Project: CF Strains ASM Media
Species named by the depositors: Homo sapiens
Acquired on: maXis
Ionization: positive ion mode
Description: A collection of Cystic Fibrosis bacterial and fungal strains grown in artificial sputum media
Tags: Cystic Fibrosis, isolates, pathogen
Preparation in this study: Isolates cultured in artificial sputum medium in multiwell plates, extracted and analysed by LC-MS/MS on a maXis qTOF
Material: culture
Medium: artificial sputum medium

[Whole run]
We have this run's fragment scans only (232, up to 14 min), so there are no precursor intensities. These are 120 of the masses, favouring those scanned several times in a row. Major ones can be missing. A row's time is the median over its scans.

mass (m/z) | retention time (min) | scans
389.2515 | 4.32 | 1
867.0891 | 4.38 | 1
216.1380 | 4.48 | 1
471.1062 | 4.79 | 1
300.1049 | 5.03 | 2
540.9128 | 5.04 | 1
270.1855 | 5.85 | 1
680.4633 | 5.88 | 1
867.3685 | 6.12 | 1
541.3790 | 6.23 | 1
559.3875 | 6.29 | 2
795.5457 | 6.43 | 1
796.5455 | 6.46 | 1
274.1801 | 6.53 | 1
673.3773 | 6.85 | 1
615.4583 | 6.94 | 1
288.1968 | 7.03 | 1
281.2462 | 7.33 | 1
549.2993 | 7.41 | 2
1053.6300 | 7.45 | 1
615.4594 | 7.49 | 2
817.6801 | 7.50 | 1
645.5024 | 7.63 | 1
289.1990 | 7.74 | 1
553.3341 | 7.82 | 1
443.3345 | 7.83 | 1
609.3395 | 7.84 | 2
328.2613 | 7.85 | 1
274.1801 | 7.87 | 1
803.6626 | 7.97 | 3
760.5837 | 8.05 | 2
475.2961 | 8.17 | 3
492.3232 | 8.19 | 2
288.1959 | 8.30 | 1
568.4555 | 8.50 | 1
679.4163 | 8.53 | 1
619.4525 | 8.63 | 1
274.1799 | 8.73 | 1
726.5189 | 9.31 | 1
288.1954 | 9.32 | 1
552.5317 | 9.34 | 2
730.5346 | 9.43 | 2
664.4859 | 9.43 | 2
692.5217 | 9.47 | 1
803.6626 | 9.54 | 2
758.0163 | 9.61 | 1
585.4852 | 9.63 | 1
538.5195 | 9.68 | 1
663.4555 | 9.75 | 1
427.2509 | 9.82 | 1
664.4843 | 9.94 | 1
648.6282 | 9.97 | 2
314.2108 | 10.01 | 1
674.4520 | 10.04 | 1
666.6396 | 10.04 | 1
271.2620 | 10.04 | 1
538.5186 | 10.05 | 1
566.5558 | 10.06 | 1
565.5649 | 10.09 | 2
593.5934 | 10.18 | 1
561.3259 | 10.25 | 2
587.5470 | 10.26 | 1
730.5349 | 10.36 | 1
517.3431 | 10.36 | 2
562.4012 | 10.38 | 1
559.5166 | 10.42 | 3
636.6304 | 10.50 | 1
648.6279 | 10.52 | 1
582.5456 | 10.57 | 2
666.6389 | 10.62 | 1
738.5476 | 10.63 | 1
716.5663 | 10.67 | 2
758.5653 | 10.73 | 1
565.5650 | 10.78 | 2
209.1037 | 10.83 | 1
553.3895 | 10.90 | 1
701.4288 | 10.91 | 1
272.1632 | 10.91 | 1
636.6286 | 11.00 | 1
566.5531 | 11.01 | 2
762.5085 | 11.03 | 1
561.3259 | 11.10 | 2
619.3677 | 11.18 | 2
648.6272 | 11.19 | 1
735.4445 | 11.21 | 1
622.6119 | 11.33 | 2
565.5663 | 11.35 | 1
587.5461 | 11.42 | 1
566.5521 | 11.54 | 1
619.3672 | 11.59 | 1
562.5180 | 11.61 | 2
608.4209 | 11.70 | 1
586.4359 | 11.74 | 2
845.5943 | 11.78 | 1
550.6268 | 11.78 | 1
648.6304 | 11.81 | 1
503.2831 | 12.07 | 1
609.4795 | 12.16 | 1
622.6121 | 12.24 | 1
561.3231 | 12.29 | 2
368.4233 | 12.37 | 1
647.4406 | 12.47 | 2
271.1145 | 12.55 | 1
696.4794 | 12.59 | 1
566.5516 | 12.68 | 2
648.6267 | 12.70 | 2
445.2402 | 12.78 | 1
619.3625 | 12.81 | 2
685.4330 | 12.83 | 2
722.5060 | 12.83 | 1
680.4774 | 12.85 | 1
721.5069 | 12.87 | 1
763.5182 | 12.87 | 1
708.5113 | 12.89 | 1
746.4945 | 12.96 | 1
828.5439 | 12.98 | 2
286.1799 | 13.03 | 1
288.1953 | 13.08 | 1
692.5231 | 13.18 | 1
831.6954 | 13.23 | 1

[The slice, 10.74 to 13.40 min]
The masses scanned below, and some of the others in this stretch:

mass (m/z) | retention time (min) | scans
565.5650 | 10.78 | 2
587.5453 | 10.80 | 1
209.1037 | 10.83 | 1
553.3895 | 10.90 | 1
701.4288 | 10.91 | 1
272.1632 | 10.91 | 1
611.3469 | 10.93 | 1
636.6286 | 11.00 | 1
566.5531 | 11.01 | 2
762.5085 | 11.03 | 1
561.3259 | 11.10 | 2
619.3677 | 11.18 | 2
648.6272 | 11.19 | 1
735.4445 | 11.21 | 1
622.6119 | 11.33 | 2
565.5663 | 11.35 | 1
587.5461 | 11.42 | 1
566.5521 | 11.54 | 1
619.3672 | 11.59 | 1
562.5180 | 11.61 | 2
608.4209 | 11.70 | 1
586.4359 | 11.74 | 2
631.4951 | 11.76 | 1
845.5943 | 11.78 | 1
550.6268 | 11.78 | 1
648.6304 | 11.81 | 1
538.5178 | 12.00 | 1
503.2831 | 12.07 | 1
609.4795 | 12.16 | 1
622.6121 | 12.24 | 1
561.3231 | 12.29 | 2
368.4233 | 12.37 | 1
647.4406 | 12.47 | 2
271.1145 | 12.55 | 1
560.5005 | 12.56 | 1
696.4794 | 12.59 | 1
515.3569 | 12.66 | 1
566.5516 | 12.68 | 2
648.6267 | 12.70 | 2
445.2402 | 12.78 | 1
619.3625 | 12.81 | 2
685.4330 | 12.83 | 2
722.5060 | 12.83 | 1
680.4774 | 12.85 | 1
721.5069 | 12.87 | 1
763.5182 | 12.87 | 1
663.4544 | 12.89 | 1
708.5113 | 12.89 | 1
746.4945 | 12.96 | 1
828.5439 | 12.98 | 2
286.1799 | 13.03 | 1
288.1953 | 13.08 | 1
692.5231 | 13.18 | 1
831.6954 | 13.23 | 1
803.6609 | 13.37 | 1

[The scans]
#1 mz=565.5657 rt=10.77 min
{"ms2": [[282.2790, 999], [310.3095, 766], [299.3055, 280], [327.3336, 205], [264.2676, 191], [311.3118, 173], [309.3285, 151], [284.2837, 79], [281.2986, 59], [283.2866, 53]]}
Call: [M+H]+ of C36H72N2O2; probably N-[2-(hexadecanoylamino)ethyl]octadecanamide, CCCCCCCCCCCCCCCCCC(=O)NCCNC(=O)CCCCCCCCCCCCCCC or a near isomer.
Annotated peaks:
- 264.2676 C18H34N+
- 282.2790 C18H36NO+
- 299.3055 C18H39N2O+
- 309.3285 C20H41N2+
- 310.3095 C20H40NO+

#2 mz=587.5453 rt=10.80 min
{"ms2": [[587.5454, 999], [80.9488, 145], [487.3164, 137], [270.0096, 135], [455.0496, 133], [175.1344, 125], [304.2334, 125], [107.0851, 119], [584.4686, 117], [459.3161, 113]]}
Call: Elutes with scan 1, and the two masses fit one molecule, C36H72N2O2, as [M+H]+ there and [M+Na]+ here. That would make the ion C36H72N2NaO2+.

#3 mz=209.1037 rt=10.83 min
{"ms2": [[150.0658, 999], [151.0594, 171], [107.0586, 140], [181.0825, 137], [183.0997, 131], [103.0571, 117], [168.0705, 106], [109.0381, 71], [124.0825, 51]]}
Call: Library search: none. Tentative formulas, best first: C9H13N4O2+, score 0.14.

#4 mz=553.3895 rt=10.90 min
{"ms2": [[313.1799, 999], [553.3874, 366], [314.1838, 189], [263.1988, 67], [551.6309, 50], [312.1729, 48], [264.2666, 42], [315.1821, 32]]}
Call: Ion formula probably C30H58NaO5S+.
Ranked candidates for C30H58O5S [M+Na]+:
- Didodecyl 3,3'-sulphinylbispropionate, CCCCCCCCCCCCOC(=O)CC[S+]([O-])CCC(=O)OCCCCCCCCCCCC: 0.37
- not listed: 0.63
Annotated peaks:
- 313.1799 C15H30NaO3S+
- 553.3874 C30H58NaO5S+ (precursor)

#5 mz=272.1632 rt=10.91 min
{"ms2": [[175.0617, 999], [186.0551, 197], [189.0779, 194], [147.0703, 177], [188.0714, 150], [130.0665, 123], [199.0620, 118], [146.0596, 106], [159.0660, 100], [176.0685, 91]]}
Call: Ion formula probably C17H22NO2+.
Annotated peaks:
- 130.0665 C9H8N+ (loss of C8H14O2)
- 146.0596 C9H8NO+ (loss of C8H14O)
- 186.0551 C11H8NO2+ (loss of C6H14)
- 188.0714 C11H10NO2+ (loss of C6H12)

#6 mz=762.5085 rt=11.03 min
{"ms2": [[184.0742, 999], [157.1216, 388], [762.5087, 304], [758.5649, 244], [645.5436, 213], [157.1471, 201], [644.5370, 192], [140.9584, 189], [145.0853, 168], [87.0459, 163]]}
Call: Ion formula probably C43H73NO8P+. This scan alone may not settle the call.
Annotated peaks:
- 140.9584 CH2O6P+
- 145.0853 C7H13O3+
- 157.1216 C9H17O2+
- 645.5436 C41H73O5+ (loss of C2NO3P)
- 762.5087 C43H73NO8P+ (precursor)

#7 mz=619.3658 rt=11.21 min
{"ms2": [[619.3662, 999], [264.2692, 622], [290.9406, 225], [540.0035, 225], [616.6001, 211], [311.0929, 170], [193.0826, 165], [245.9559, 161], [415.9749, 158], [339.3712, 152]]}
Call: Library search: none. No formula scored well.

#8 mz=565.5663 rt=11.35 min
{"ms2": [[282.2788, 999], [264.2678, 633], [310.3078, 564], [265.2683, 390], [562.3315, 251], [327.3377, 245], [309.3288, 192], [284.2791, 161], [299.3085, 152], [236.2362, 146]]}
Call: Ion formula probably C36H73N2O2+. This scan alone may not settle the call.

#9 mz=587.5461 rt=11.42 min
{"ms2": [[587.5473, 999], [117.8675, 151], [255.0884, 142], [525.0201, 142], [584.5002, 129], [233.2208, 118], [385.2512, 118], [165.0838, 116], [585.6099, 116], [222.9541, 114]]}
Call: Ion formula probably C36H72N2NaO2+. This ion alone may not settle the call.

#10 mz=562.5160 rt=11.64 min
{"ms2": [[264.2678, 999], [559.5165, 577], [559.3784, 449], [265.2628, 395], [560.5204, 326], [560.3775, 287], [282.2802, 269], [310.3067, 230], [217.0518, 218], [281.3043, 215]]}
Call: Ion formula probably C36H68NO3+. This scan alone may not settle the call. Some main peaks are unassigned, so the spectrum may be mixed.

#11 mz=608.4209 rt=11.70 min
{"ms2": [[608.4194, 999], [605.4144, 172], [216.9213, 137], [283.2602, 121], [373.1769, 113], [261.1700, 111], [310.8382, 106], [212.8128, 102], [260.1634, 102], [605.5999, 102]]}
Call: Ion formula probably C38H55N3NaO2+. This ion alone may not settle the call.

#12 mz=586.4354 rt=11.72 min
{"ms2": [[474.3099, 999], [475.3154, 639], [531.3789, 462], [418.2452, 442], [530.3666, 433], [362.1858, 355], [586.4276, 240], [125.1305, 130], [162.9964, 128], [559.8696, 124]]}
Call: Ion formula probably C38H56N3O2+. This scan alone may not settle the call.
Annotated peaks:
- 362.1858 C22H24N3O2+
- 474.3099 C30H40N3O2+ (loss of C8H16)

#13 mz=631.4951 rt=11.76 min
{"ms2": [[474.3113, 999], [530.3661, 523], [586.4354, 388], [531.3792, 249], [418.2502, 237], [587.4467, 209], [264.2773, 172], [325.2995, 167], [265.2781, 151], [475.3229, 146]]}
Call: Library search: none. No formula scored well. Precursor loses C2H7N to 586.4354.

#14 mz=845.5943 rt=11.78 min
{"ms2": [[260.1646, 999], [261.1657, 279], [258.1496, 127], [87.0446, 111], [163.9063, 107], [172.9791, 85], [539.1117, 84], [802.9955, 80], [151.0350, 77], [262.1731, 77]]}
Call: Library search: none. No formula scored well. By mass alone: 87.0446 C4H7O2+.

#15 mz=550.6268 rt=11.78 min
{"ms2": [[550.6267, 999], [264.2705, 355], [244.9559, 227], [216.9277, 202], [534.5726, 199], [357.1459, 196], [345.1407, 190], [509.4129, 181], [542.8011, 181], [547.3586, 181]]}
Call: Ion formula probably C38H80N+. This scan alone may not settle the call. Some main peaks are unassigned, so the spectrum may be mixed.

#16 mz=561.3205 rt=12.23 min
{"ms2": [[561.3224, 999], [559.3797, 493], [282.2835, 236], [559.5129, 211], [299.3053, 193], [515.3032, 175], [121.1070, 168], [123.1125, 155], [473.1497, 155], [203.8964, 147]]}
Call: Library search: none. No formula scored well.

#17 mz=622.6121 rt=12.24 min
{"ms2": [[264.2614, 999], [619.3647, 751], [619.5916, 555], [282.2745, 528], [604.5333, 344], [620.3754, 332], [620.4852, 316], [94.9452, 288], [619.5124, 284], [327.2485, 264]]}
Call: Ion formula probably C40H80NO3+. Some main peaks are unassigned, so the spectrum may be mixed.

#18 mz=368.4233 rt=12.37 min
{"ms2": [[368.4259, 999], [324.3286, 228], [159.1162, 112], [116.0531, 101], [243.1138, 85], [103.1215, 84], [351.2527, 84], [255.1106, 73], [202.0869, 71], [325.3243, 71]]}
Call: Ion formula probably C25H54N+. This scan alone may not settle the call.

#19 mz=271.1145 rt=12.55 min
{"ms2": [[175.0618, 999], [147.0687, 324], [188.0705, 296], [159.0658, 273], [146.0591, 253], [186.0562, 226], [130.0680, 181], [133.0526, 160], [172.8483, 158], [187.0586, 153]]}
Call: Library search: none. No formula scored well.

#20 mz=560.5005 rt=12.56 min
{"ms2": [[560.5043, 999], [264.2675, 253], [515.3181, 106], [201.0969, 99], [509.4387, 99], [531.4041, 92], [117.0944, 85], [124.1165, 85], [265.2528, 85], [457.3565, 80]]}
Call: Composition C34H67NNaO3+; not identified further. This ion alone may not settle the call.

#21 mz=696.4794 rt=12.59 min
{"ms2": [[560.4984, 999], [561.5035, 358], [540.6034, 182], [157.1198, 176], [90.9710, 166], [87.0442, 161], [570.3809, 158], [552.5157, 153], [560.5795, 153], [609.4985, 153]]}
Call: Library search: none. No formula scored well. By mass alone: 87.0442 C4H7O2+.

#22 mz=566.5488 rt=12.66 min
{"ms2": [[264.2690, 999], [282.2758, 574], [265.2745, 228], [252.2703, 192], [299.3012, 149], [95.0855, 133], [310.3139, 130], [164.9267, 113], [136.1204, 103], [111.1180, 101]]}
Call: Probably Cer 36:1;O2, C36H71NO3, as [M+H]+.
Annotated peaks:
- 95.0855 C7H11+
- 111.1180 C8H15+
- 252.2703 C17H34N+
- 264.2690 C18H34N+

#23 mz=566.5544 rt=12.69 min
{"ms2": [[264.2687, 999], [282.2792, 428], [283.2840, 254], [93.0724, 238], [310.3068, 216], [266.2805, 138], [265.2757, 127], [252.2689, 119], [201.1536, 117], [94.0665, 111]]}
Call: Probably Cer 36:1;O2, C36H71NO3, as [M+H]+.
Annotated peaks:
- 94.0665 C6H8N+
- 252.2689 C17H34N+
- 264.2687 C18H34N+
- 282.2792 C18H36NO+

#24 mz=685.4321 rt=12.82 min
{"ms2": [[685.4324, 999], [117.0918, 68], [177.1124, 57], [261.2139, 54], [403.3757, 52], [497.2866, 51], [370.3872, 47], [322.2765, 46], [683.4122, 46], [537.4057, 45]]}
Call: Composition C42H63NaO4P+; not identified further. This ion alone may not settle the call.

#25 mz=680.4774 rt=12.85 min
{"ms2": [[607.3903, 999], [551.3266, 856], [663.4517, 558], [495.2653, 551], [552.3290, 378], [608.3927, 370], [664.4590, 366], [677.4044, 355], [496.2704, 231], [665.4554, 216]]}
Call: Ion formula probably C42H67NO4P+.
Annotated peaks:
- 495.2653 C30H40O4P+ (loss of C12H27N)
- 551.3266 C34H48O4P+ (loss of C8H19N)
- 607.3903 C38H56O4P+ (loss of C4H11N)
- 663.4517 C42H64O4P+ (loss of NH3)

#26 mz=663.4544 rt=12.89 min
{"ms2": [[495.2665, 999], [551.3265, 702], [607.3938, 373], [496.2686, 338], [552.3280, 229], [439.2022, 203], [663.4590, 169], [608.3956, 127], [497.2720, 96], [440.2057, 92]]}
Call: [M+H]+, C42H63O4P, CC(C)(C)c1ccc(OP(=O)(Oc2ccc(C(C)(C)C)cc2C(C)(C)C)Oc2ccc(C(C)(C)C)cc2C(C)(C)C)c(C(C)(C)C)c1, Tris(2,4-di-tert-butylphenyl)phosphate [level 2]. Compound class: Organic acids and derivatives > Organic phosphoric acids and derivatives.
Annotated peaks:
- 439.2022 C26H32O4P+
- 495.2665 C30H40O4P+ (loss of C12H24)
- 551.3265 C34H48O4P+ (loss of C8H16)
- 607.3938 C38H56O4P+ (loss of C4H8)
- 663.4590 C42H64O4P+ (precursor)

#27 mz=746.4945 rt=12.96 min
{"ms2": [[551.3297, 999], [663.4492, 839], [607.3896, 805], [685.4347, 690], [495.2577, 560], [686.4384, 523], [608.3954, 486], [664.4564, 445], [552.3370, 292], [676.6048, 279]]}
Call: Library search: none. No formula scored well.

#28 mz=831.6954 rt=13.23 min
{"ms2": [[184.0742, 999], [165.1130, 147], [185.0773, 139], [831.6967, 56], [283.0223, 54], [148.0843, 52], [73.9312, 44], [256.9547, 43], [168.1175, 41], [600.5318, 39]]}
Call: Ion formula probably C47H96N2O7P+.
Annotated peaks:
- 165.1130 C7H17O4+

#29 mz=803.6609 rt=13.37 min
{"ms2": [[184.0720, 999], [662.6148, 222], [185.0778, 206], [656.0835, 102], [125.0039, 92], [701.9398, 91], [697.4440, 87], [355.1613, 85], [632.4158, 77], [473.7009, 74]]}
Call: Ion formula probably C45H92N2O7P+.
Annotated peaks:
- 184.0720 C5H15NO4P+

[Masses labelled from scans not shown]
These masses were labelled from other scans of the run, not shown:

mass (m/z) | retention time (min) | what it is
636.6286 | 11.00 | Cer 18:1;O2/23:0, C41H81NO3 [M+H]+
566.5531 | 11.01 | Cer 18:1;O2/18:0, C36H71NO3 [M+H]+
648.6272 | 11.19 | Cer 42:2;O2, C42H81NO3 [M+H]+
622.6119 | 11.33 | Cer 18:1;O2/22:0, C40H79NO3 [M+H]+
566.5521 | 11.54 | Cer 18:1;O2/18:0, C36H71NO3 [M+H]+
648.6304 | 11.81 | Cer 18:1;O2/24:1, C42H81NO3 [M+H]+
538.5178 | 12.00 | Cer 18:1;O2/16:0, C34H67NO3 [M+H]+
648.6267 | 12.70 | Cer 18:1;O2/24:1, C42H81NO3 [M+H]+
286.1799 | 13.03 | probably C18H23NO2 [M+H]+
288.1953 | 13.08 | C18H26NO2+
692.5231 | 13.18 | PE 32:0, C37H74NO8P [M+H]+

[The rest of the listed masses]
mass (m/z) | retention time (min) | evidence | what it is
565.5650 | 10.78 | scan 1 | likely N-[2-(hexadecanoylamino)ethyl]octadecanamide or an isomer, C36H72N2O2 [M+H]+, usually a lab contaminant
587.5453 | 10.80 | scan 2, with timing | probably [M+Na]+ of the molecule that gives 565.5650 (likely N-[2-(hexadecanoylamino)ethyl]octadecanamide or an isomer), usually a lab contaminant
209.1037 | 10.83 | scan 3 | unassigned
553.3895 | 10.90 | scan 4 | tentatively C30H58NaO5S+
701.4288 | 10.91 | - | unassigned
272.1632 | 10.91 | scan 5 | tentatively C17H22NO2+
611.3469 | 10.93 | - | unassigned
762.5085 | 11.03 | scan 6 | tentatively C43H73NO8P+
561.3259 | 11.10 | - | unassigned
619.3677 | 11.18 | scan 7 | unassigned
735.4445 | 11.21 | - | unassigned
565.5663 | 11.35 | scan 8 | tentatively C36H73N2O2+
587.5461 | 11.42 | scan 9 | tentatively C36H72N2NaO2+
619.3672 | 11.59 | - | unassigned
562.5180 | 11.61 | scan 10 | tentatively C36H68NO3+ (the spectrum may be mixed)
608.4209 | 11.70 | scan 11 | tentatively C38H55N3NaO2+
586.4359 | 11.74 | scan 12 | tentatively C38H56N3O2+
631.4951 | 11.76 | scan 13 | unassigned
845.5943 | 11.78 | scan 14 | unassigned
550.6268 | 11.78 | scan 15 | tentatively C38H80N+ (the spectrum may be mixed)
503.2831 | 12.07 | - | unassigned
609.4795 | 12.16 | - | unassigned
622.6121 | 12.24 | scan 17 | tentatively C40H80NO3+ (the spectrum may be mixed)
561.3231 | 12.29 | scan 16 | unassigned
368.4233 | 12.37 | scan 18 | tentatively C25H54N+
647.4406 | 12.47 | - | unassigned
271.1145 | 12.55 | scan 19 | unassigned
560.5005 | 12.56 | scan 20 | probably C34H67NNaO3+
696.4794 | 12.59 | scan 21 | unassigned
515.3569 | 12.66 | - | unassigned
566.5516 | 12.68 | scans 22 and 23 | likely Cer 36:1;O2, C36H71NO3 [M+H]+
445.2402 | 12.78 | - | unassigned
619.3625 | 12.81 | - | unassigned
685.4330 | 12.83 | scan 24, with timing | probably [M+Na]+ of the molecule that gives 663.4544 (putatively Tris(2,4-di-tert-butylphenyl)phosphate), usually a lab contaminant
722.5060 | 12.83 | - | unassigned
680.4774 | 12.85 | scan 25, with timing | probably [M+NH4]+ of the molecule that gives 663.4544 (putatively Tris(2,4-di-tert-butylphenyl)phosphate), usually a lab contaminant
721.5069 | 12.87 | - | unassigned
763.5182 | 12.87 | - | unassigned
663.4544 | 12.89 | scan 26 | putatively Tris(2,4-di-tert-butylphenyl)phosphate, C42H63O4P [M+H]+, usually a lab contaminant
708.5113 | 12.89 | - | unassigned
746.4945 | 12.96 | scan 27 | unassigned
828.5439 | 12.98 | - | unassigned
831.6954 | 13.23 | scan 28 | tentatively C47H96N2O7P+
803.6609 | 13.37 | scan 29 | tentatively C45H92N2O7P+

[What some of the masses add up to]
- At 10.78 min, 2 masses probably come from one molecule, likely N-[2-(hexadecanoylamino)ethyl]octadecanamide or an isomer (C36H72N2O2), usually a lab contaminant: 565.5650 [M+H]+ and 587.5453 [M+Na]+.
- At 12.89 min, 3 masses probably come from one molecule, putatively Tris(2,4-di-tert-butylphenyl)phosphate (C42H63O4P), usually a lab contaminant: 663.4544 [M+H]+, 685.4330 [M+Na]+ and 680.4774 [M+NH4]+.